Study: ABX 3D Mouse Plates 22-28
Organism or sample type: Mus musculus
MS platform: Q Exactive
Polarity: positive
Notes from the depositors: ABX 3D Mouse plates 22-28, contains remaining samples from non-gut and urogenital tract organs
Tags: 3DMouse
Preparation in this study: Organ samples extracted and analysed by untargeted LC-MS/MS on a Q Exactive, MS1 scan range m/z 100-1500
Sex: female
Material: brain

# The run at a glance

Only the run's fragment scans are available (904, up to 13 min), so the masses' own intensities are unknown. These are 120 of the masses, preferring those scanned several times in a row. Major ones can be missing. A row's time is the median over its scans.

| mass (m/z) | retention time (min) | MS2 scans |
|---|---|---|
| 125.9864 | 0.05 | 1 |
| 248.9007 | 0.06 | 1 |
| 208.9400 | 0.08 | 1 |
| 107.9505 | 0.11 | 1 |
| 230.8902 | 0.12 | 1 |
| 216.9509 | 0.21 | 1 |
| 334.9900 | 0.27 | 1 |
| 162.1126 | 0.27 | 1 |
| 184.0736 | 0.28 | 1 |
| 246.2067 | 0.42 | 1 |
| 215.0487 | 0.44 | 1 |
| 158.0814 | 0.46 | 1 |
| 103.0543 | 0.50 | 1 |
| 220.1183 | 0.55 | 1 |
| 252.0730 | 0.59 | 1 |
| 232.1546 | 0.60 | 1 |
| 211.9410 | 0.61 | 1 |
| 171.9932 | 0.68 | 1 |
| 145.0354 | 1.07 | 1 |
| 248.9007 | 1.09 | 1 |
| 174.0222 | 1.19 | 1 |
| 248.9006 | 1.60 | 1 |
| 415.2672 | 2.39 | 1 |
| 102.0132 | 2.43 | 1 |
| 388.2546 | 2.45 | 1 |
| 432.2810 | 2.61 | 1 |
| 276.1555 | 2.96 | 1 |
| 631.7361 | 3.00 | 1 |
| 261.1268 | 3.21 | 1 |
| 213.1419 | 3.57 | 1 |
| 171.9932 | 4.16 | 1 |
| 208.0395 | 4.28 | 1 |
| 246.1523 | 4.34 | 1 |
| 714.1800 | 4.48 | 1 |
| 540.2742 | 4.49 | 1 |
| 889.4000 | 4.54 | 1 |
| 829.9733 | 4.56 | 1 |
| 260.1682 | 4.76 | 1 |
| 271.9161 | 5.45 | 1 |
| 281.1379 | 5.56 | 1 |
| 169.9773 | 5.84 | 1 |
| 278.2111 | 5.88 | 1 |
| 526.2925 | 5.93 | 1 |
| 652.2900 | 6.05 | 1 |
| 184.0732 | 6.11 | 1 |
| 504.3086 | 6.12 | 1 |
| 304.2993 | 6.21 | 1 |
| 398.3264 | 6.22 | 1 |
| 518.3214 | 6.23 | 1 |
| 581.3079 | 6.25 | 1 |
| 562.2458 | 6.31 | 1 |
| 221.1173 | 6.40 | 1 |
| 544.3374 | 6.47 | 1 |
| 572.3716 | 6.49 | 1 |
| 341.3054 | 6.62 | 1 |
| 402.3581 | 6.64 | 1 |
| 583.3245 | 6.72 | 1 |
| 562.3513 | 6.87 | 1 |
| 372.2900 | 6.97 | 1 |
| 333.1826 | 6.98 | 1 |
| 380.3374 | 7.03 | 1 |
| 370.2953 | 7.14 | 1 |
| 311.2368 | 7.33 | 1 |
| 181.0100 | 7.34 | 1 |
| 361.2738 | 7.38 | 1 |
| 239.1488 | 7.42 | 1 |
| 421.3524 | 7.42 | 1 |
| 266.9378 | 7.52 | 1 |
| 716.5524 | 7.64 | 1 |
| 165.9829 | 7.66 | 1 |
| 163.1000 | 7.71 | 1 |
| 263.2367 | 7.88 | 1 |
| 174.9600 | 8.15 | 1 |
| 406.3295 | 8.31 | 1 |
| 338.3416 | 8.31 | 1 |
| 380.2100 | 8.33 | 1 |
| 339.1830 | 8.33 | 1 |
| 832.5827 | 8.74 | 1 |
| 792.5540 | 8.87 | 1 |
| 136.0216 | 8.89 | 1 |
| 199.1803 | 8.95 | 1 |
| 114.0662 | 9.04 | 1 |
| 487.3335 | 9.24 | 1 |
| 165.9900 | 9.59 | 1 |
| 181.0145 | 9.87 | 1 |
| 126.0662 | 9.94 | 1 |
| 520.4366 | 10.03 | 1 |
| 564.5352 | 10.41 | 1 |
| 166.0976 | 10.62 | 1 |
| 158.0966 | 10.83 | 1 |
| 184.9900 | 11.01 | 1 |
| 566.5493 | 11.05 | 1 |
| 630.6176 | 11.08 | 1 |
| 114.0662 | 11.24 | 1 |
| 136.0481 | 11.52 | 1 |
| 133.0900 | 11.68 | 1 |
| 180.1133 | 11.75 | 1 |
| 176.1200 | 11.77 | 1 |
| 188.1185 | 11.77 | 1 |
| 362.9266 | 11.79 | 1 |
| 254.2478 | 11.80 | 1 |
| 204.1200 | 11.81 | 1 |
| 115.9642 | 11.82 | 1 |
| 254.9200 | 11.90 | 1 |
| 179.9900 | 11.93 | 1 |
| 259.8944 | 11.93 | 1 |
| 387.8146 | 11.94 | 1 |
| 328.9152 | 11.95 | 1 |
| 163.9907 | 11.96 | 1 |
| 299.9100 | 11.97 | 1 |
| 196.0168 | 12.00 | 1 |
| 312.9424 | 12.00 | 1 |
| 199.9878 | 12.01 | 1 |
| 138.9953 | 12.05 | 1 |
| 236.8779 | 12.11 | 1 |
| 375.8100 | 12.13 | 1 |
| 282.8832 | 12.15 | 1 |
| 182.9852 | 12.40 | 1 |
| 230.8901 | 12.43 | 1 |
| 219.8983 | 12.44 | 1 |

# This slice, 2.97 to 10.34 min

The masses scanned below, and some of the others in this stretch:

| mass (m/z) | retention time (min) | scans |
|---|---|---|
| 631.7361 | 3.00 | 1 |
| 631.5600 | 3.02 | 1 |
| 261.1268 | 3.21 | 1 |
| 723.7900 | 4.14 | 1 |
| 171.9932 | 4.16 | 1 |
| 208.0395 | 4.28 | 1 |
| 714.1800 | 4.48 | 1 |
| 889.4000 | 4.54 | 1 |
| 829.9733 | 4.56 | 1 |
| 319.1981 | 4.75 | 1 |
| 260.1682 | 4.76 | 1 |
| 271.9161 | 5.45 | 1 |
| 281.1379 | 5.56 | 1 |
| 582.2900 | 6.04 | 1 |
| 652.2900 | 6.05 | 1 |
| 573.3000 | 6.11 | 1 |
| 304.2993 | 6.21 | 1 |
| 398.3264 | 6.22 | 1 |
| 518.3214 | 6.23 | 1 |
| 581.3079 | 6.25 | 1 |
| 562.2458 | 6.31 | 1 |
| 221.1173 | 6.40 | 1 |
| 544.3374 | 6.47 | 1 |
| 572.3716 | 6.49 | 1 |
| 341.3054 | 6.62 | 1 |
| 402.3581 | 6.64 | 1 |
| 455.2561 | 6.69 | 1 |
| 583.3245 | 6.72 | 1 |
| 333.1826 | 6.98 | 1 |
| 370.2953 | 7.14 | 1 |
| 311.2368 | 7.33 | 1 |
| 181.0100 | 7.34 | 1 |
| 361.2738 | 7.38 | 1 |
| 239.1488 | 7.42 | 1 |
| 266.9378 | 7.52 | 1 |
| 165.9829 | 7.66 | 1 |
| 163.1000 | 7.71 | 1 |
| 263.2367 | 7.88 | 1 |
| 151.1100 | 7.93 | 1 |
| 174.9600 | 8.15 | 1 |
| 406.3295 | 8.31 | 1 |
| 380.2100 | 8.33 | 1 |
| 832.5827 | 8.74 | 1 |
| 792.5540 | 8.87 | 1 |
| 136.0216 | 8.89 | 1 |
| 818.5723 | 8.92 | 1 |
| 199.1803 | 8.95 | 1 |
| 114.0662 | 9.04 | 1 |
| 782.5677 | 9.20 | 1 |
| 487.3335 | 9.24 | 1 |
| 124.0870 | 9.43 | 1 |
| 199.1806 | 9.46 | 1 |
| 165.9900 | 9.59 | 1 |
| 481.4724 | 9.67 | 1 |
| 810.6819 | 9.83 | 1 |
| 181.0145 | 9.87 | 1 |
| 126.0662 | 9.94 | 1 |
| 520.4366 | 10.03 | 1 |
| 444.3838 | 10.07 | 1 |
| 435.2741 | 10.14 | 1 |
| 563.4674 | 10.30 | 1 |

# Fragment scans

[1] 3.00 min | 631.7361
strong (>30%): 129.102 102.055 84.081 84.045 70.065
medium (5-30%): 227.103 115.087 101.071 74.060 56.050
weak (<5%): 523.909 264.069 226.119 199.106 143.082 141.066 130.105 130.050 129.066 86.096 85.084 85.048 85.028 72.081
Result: Small ions: 129.102 C6H13N2O+, 115.087 C5H11N2O+, 102.055 C4H8NO2+, 101.071 C4H9N2O+, 84.081 C5H10N+, 84.045 C4H6NO+, 74.060 C3H8NO+, 70.065 C4H8N+, 56.050 C3H6N+. Often a marker: 84.081 (lysine or pipecolate immonium), 84.045 (glutamate or glutamine fragment), 70.065 (proline immonium); isomers are possible. No formula scored well. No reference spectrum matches.

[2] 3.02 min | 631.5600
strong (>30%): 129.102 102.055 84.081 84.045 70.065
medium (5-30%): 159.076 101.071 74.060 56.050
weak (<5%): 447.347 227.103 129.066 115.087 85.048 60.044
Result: Small ions: 159.076 C6H11N2O3+, 129.102 C6H13N2O+, 102.055 C4H8NO2+, 101.071 C4H9N2O+, 84.081 C5H10N+, 84.045 C4H6NO+, 74.060 C3H8NO+, 70.065 C4H8N+, 56.050 C3H6N+. Often a marker: 84.081 (lysine or pipecolate immonium), 84.045 (glutamate or glutamine fragment), 70.065 (proline immonium); isomers are possible. Tentative formulas, best first: C36H75N2O6+ 0.21. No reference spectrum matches.

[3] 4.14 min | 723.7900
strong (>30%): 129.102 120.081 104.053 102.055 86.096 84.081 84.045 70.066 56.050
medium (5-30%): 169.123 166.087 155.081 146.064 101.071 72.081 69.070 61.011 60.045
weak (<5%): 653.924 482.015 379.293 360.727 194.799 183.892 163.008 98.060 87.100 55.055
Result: Small ions: 169.123 C10H17O2+, 166.087 C9H12NO2+, 155.081 C7H11N2O2+, 129.102 C6H13N2O+, 120.081 C8H10N+, 102.055 C4H8NO2+, 101.071 C4H9N2O+, 86.096 C5H12N+, 84.081 C5H10N+, 84.045 C4H6NO+, 72.081 C4H10N+, 70.066 C4H8N+, 69.070 C5H9+, 60.045 C2H6NO+, 56.050 C3H6N+. Often a marker: 120.081 (phenylalanine immonium), 86.096 (leucine or isoleucine immonium), 84.081 (lysine or pipecolate immonium); isomers are possible. No formula scored well. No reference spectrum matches.

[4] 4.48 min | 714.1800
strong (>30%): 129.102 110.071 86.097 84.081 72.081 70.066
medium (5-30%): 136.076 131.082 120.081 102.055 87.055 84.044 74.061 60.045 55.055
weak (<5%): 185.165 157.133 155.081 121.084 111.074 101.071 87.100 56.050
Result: Small ions: 136.076 C8H10NO+, 131.082 C5H11N2O2+, 129.102 C6H13N2O+, 120.081 C8H10N+, 110.071 C5H8N3+, 102.055 C4H8NO2+, 87.055 C3H7N2O+, 86.097 C5H12N+, 84.081 C5H10N+, 84.044 C4H6NO+, 74.061 C3H8NO+, 72.081 C4H10N+, 70.066 C4H8N+, 60.045 C2H6NO+, 55.055 C4H7+. Often a marker: 120.081 (phenylalanine immonium), 110.071 (histidine immonium), 86.097 (leucine or isoleucine immonium); isomers are possible. No formula scored well. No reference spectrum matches.

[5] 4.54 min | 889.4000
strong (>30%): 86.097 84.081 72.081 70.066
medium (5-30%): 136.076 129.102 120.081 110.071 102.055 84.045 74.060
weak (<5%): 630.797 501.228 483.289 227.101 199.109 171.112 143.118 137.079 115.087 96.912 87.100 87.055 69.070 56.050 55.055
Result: Small ions: 136.076 C8H10NO+, 129.102 C6H13N2O+, 120.081 C8H10N+, 110.071 C5H8N3+, 102.055 C4H8NO2+, 86.097 C5H12N+, 84.081 C5H10N+, 84.045 C4H6NO+, 74.060 C3H8NO+, 72.081 C4H10N+, 70.066 C4H8N+. Often a marker: 136.076 (tyrosine immonium), 120.081 (phenylalanine immonium), 110.071 (histidine immonium); isomers are possible. No formula scored well. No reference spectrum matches.

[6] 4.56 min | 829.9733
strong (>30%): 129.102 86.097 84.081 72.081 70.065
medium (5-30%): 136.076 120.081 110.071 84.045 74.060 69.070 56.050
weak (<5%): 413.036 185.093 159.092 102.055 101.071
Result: Small ions: 136.076 C8H10NO+, 129.102 C6H13N2O+, 120.081 C8H10N+, 110.071 C5H8N3+, 86.097 C5H12N+, 84.081 C5H10N+, 84.045 C4H6NO+, 74.060 C3H8NO+, 72.081 C4H10N+, 70.065 C4H8N+, 69.070 C5H9+, 56.050 C3H6N+. Often a marker: 136.076 (tyrosine immonium), 120.081 (phenylalanine immonium), 110.071 (histidine immonium); isomers are possible. No formula scored well. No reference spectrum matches.

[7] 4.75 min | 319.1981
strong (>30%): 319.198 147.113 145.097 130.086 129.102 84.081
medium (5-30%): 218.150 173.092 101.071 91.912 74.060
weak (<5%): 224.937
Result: Tentatively threonylalanyllysine, CC(NC(=O)C(N)C(C)O)C(=O)NC(CCCCN)C(=O)O or a related isomer (C13H26N4O5, [M+H]+). Confidence 0.50. Class: Polypeptides.
Peak assignments:
  m/z 319.198 C13H27N4O5+ (precursor)
  m/z 218.150 C9H20N3O3+
  m/z 173.092 C7H13N2O3+
  m/z 147.113 C6H15N2O2+
  m/z 145.097 C6H13N2O2+
  m/z 130.086 C6H12NO2+
  m/z 129.102 C6H13N2O+
  m/z 101.071 C4H9N2O+
  m/z 84.081 C5H10N+
  m/z 74.060 C3H8NO+
Chance of each structure for C13H26N4O5 [M+H]+:
  threonylalanyllysine, CC(NC(=O)C(N)C(C)O)C(=O)NC(CCCCN)C(=O)O (0.42)
  not listed (0.58)

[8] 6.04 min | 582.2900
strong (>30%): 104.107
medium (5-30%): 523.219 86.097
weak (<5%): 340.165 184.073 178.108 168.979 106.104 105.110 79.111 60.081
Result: Small ions: 104.107 C5H14NO+, 86.097 C5H12N+. Often a marker: 104.107 (choline); isomers are possible. Tentative formulas, best first: C29H44NO11+ 0.24. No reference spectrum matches.

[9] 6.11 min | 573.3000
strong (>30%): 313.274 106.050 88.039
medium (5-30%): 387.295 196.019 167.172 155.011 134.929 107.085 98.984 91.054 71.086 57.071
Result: Small ions: 107.085 C8H11+, 106.050 C3H8NO3+, 91.054 C7H7+, 88.039 C3H6NO2+, 71.086 C5H11+. No formula scored well. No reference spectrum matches.

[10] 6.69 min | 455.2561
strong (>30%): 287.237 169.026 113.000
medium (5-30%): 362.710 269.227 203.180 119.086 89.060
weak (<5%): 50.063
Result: Tentative formulas, best first: C24H40O6P+ 0.65. If right, neutral C24H39O6P, [M+H]+. If C24H40O6P+: assigned ions: 287.237 C20H31O+, 269.227 C20H29+, 203.180 C15H23+, 169.026 C4H10O5P+, 119.086 C9H11+, 113.000 CH6O4P+. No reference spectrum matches.

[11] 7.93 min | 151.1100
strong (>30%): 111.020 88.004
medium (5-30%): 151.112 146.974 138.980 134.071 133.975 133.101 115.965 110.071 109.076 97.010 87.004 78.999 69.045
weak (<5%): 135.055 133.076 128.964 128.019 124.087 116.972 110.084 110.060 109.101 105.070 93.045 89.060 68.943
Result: Small ions: 133.101 C10H13+, 110.071 C5H8N3+, 109.076 C6H9N2+. No formula scored well. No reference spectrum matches.

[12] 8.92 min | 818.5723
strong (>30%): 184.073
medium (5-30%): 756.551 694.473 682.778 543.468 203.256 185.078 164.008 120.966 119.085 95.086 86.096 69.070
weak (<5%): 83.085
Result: Ion formula probably C47H81NO8P+. A better scan would help confirm this. Confidence 0.66.
Peak assignments:
  m/z 184.073 C5H15NO4P+
  m/z 119.085 C9H11+
  m/z 95.086 C7H11+
  m/z 86.096 C5H12N+
  m/z 83.085 C6H11+
  m/z 69.070 C5H9+

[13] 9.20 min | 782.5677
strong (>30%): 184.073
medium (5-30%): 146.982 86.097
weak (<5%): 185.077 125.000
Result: The ion is C42H82NNaO8P+. Confidence 0.95. Class: Glycerophospholipids.
Peak assignments:
  m/z 146.982 C2H5NaO4P+
  m/z 86.097 C5H12N+

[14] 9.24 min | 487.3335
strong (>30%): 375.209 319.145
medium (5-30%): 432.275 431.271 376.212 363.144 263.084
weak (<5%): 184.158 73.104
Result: C30H48O3P+; most likely C30H47O3P as [M+H]+. No structure assigned. Confidence 0.98. Class: Benzene and substituted derivatives.
Peak assignments:
  m/z 431.271 C26H40O3P+
  m/z 375.209 C22H32O3P+
  m/z 319.145 C18H24O3P+
  m/z 263.084 C14H16O3P+
Chance of each structure for C30H47O3P [M+H]+:
  CCP(=O)(Oc1ccc(C(C)(C)C)cc1C(C)(C)C)Oc1ccc(C(C)(C)C)cc1C(C)(C)C (in silico) (0.08)
  bis(2,4-ditert-butyl-6-methylphenyl) hydrogen phosphite, Cc1cc(C(C)(C)C)cc(C(C)(C)C)c1OP(O)Oc1c(C)cc(C(C)(C)C)cc1C(C)(C)C (0.06)
  bis(2,4-ditert-butylphenyl) ethyl phosphite, CCOP(Oc1ccc(C(C)(C)C)cc1C(C)(C)C)Oc1ccc(C(C)(C)C)cc1C(C)(C)C (0.04)
  bis(2,6-ditert-butyl-4-methylphenyl) hydrogen phosphite, Cc1cc(C(C)(C)C)c(OP(O)Oc2c(C(C)(C)C)cc(C)cc2C(C)(C)C)c(C(C)(C)C)c1 (0.04)
  not listed (0.78)

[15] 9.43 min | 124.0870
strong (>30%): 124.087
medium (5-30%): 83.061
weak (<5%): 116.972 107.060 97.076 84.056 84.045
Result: The ion is C6H10N3+. Confidence 1.00. Class: Diazines.
Peak assignments:
  m/z 124.087 C6H10N3+ (precursor)
  m/z 107.060 C6H7N2+
  m/z 97.076 C5H9N2+
  m/z 84.056 C3H6N3+
  m/z 83.061 C4H7N2+

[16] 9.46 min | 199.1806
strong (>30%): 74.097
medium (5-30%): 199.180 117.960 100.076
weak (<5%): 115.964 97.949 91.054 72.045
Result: C11H23N2O+; most likely C11H22N2O as [M+H]+. No structure assigned. Confidence 0.94. Class: Organic carbonic acids and derivatives.
Peak assignments:
  m/z 199.180 C11H23N2O+ (precursor)
  m/z 100.076 C5H10NO+
  m/z 74.097 C4H12N+
Chance of each structure for C11H22N2O [M+H]+:
  3-cyclohexyl-1,1-diethylurea, CCN(CC)C(=O)NC1CCCCC1 (0.19)
  not listed (0.81)

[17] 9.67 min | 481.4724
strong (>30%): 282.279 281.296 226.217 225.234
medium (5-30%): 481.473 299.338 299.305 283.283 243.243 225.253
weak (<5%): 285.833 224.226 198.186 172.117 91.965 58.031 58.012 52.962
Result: C30H61N2O2+; most likely C30H60N2O2 as [M+H]+. No structure assigned. Confidence 0.95.
Peak assignments:
  m/z 481.473 C30H61N2O2+ (precursor)
  m/z 299.305 C18H39N2O+
  m/z 282.279 C18H36NO+
  m/z 281.296 C18H37N2+
  m/z 243.243 C14H31N2O+
  m/z 226.217 C14H28NO+
  m/z 198.186 C12H24NO+
Chance of each structure for C30H60N2O2 [M+H]+:
  CCCCCCCCCCCCCCCC(=O)NCCNC(=O)CCCCCCCCCCC (in silico) (0.18)
  not listed (0.82)

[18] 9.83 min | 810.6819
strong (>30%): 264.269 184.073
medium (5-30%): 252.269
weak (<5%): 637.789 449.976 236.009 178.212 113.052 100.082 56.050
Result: Lipid: HexCer 18:1;O2/24:1 (C48H91NO8, [M+H]+).
Peak assignments:
  m/z 264.269 C18H34N+
  m/z 252.269 C17H34N+

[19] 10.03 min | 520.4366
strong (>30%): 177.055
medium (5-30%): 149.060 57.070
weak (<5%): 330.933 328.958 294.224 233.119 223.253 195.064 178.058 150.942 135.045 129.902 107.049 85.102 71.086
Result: C32H58NO4+; most likely C32H54O4 as [M+NH4]+. No structure assigned. Confidence 0.98.
Peak assignments:
  m/z 177.055 C10H9O3+
  m/z 149.060 C9H9O2+
  m/z 135.045 C8H7O2+
  m/z 57.070 C4H9+

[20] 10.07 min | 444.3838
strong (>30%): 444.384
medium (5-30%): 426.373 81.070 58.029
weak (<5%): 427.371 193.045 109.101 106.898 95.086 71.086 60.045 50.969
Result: The ion is C29H50NO2+. Confidence 0.99.
Peak assignments:
  m/z 444.384 C29H50NO2+ (precursor)
  m/z 426.373 C29H48NO+
  m/z 109.101 C8H13+
  m/z 95.086 C7H11+
  m/z 81.070 C6H9+
  m/z 71.086 C5H11+
  m/z 60.045 C2H6NO+
  m/z 58.029 C2H4NO+

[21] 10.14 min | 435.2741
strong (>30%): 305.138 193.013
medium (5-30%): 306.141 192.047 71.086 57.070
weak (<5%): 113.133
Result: C25H39O6+; most likely C25H38O6 as [M+H]+. No structure assigned. Confidence 0.98. Class: Benzene and substituted derivatives.
Peak assignments:
  m/z 305.138 C17H21O5+
  m/z 193.013 C9H5O5+
  m/z 113.133 C8H17+
  m/z 71.086 C5H11+
  m/z 57.070 C4H9+
Chance of each structure for C25H38O6 [M+H]+:
  2,5-bis(2-ethylhexoxycarbonyl)benzoic acid, CCCCC(CC)COC(=O)c1ccc(C(=O)OCC(CC)CCCC)c(C(=O)O)c1 (0.10)
  2,4-Di-(2-ethylhexyl) trimellitate, CCCCC(CC)COC(=O)c1ccc(C(=O)O)c(C(=O)OCC(CC)CCCC)c1 (0.06)
  3,4-bis(2-ethylhexoxycarbonyl)benzoic acid, CCCCC(CC)COC(=O)c1ccc(C(=O)O)cc1C(=O)OCC(CC)CCCC (0.06)
  2,5-bis(octoxycarbonyl)benzoic acid, CCCCCCCCOC(=O)c1ccc(C(=O)OCCCCCCCC)c(C(=O)O)c1 (0.04)
  not listed (0.74)

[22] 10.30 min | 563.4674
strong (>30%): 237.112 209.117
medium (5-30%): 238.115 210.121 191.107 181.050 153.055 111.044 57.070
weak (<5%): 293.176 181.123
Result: The ion is C35H63O5+. Confidence 0.98.
Peak assignments:
  m/z 237.112 C13H17O4+
  m/z 209.117 C12H17O3+
  m/z 191.107 C12H15O2+
  m/z 181.050 C9H9O4+
  m/z 153.055 C8H9O3+
  m/z 111.044 C6H7O2+
  m/z 57.070 C4H9+

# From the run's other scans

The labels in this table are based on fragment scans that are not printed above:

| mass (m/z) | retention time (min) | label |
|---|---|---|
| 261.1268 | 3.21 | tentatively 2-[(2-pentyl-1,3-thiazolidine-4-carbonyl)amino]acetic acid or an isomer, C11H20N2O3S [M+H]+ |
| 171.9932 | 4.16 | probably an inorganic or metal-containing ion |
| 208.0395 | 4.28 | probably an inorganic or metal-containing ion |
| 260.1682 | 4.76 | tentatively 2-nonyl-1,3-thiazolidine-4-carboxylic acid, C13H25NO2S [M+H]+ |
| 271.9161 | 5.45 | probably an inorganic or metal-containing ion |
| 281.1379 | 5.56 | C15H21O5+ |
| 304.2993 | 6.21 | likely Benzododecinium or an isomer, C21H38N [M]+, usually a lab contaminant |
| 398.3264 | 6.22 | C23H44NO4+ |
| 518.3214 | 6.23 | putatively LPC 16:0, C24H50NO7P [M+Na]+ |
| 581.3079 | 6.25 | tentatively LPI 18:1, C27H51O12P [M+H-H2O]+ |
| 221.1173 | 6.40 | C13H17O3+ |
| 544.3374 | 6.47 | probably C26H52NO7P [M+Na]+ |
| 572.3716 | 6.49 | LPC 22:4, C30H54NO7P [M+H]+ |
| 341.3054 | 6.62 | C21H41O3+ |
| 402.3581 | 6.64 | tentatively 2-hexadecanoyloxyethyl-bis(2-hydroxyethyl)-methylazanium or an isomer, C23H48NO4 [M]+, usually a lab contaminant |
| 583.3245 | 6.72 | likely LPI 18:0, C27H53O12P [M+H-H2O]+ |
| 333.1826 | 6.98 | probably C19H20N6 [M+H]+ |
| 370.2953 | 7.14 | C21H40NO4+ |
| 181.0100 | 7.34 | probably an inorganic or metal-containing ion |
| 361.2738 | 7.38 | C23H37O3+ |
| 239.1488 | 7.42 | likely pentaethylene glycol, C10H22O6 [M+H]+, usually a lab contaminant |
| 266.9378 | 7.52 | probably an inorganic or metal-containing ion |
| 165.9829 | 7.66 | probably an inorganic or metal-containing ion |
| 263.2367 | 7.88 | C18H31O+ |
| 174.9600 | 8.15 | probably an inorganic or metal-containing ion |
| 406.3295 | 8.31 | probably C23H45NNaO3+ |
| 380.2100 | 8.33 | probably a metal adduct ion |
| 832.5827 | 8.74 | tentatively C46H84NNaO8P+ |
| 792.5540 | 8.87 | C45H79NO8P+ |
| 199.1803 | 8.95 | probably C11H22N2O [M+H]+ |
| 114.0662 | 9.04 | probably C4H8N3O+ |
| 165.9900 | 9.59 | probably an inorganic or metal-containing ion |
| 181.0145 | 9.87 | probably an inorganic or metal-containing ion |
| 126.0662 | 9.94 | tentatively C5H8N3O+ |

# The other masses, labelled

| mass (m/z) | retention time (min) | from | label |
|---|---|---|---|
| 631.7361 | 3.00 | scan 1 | not assigned |
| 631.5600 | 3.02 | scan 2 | not assigned |
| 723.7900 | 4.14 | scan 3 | not assigned |
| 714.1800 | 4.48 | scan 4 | not assigned |
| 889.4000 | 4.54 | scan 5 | not assigned |
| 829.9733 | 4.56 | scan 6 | not assigned |
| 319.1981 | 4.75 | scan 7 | tentatively threonylalanyllysine or an isomer, C13H26N4O5 [M+H]+ |
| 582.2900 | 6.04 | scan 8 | not assigned |
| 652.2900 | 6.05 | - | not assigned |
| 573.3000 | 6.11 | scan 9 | not assigned |
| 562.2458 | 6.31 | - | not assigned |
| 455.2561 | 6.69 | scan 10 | not assigned |
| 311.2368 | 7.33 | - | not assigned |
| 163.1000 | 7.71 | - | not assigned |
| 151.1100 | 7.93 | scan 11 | not assigned |
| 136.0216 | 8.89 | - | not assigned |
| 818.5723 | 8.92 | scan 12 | tentatively C47H81NO8P+ |
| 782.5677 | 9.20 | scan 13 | C42H82NNaO8P+ |
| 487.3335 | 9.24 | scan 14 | probably C30H47O3P [M+H]+ |
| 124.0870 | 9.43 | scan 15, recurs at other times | C6H10N3+ (perhaps background, or a peak's tail) |
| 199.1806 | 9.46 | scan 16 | probably C11H22N2O [M+H]+ |
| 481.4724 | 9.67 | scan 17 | probably C30H60N2O2 [M+H]+ |
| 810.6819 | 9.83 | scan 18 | HexCer 18:1;O2/24:1, C48H91NO8 [M+H]+ |
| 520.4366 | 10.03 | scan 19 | probably C32H54O4 [M+NH4]+ |
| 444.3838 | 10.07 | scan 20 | C29H50NO2+ |
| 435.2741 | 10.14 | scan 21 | probably C25H38O6 [M+H]+ |
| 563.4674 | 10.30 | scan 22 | C35H63O5+ |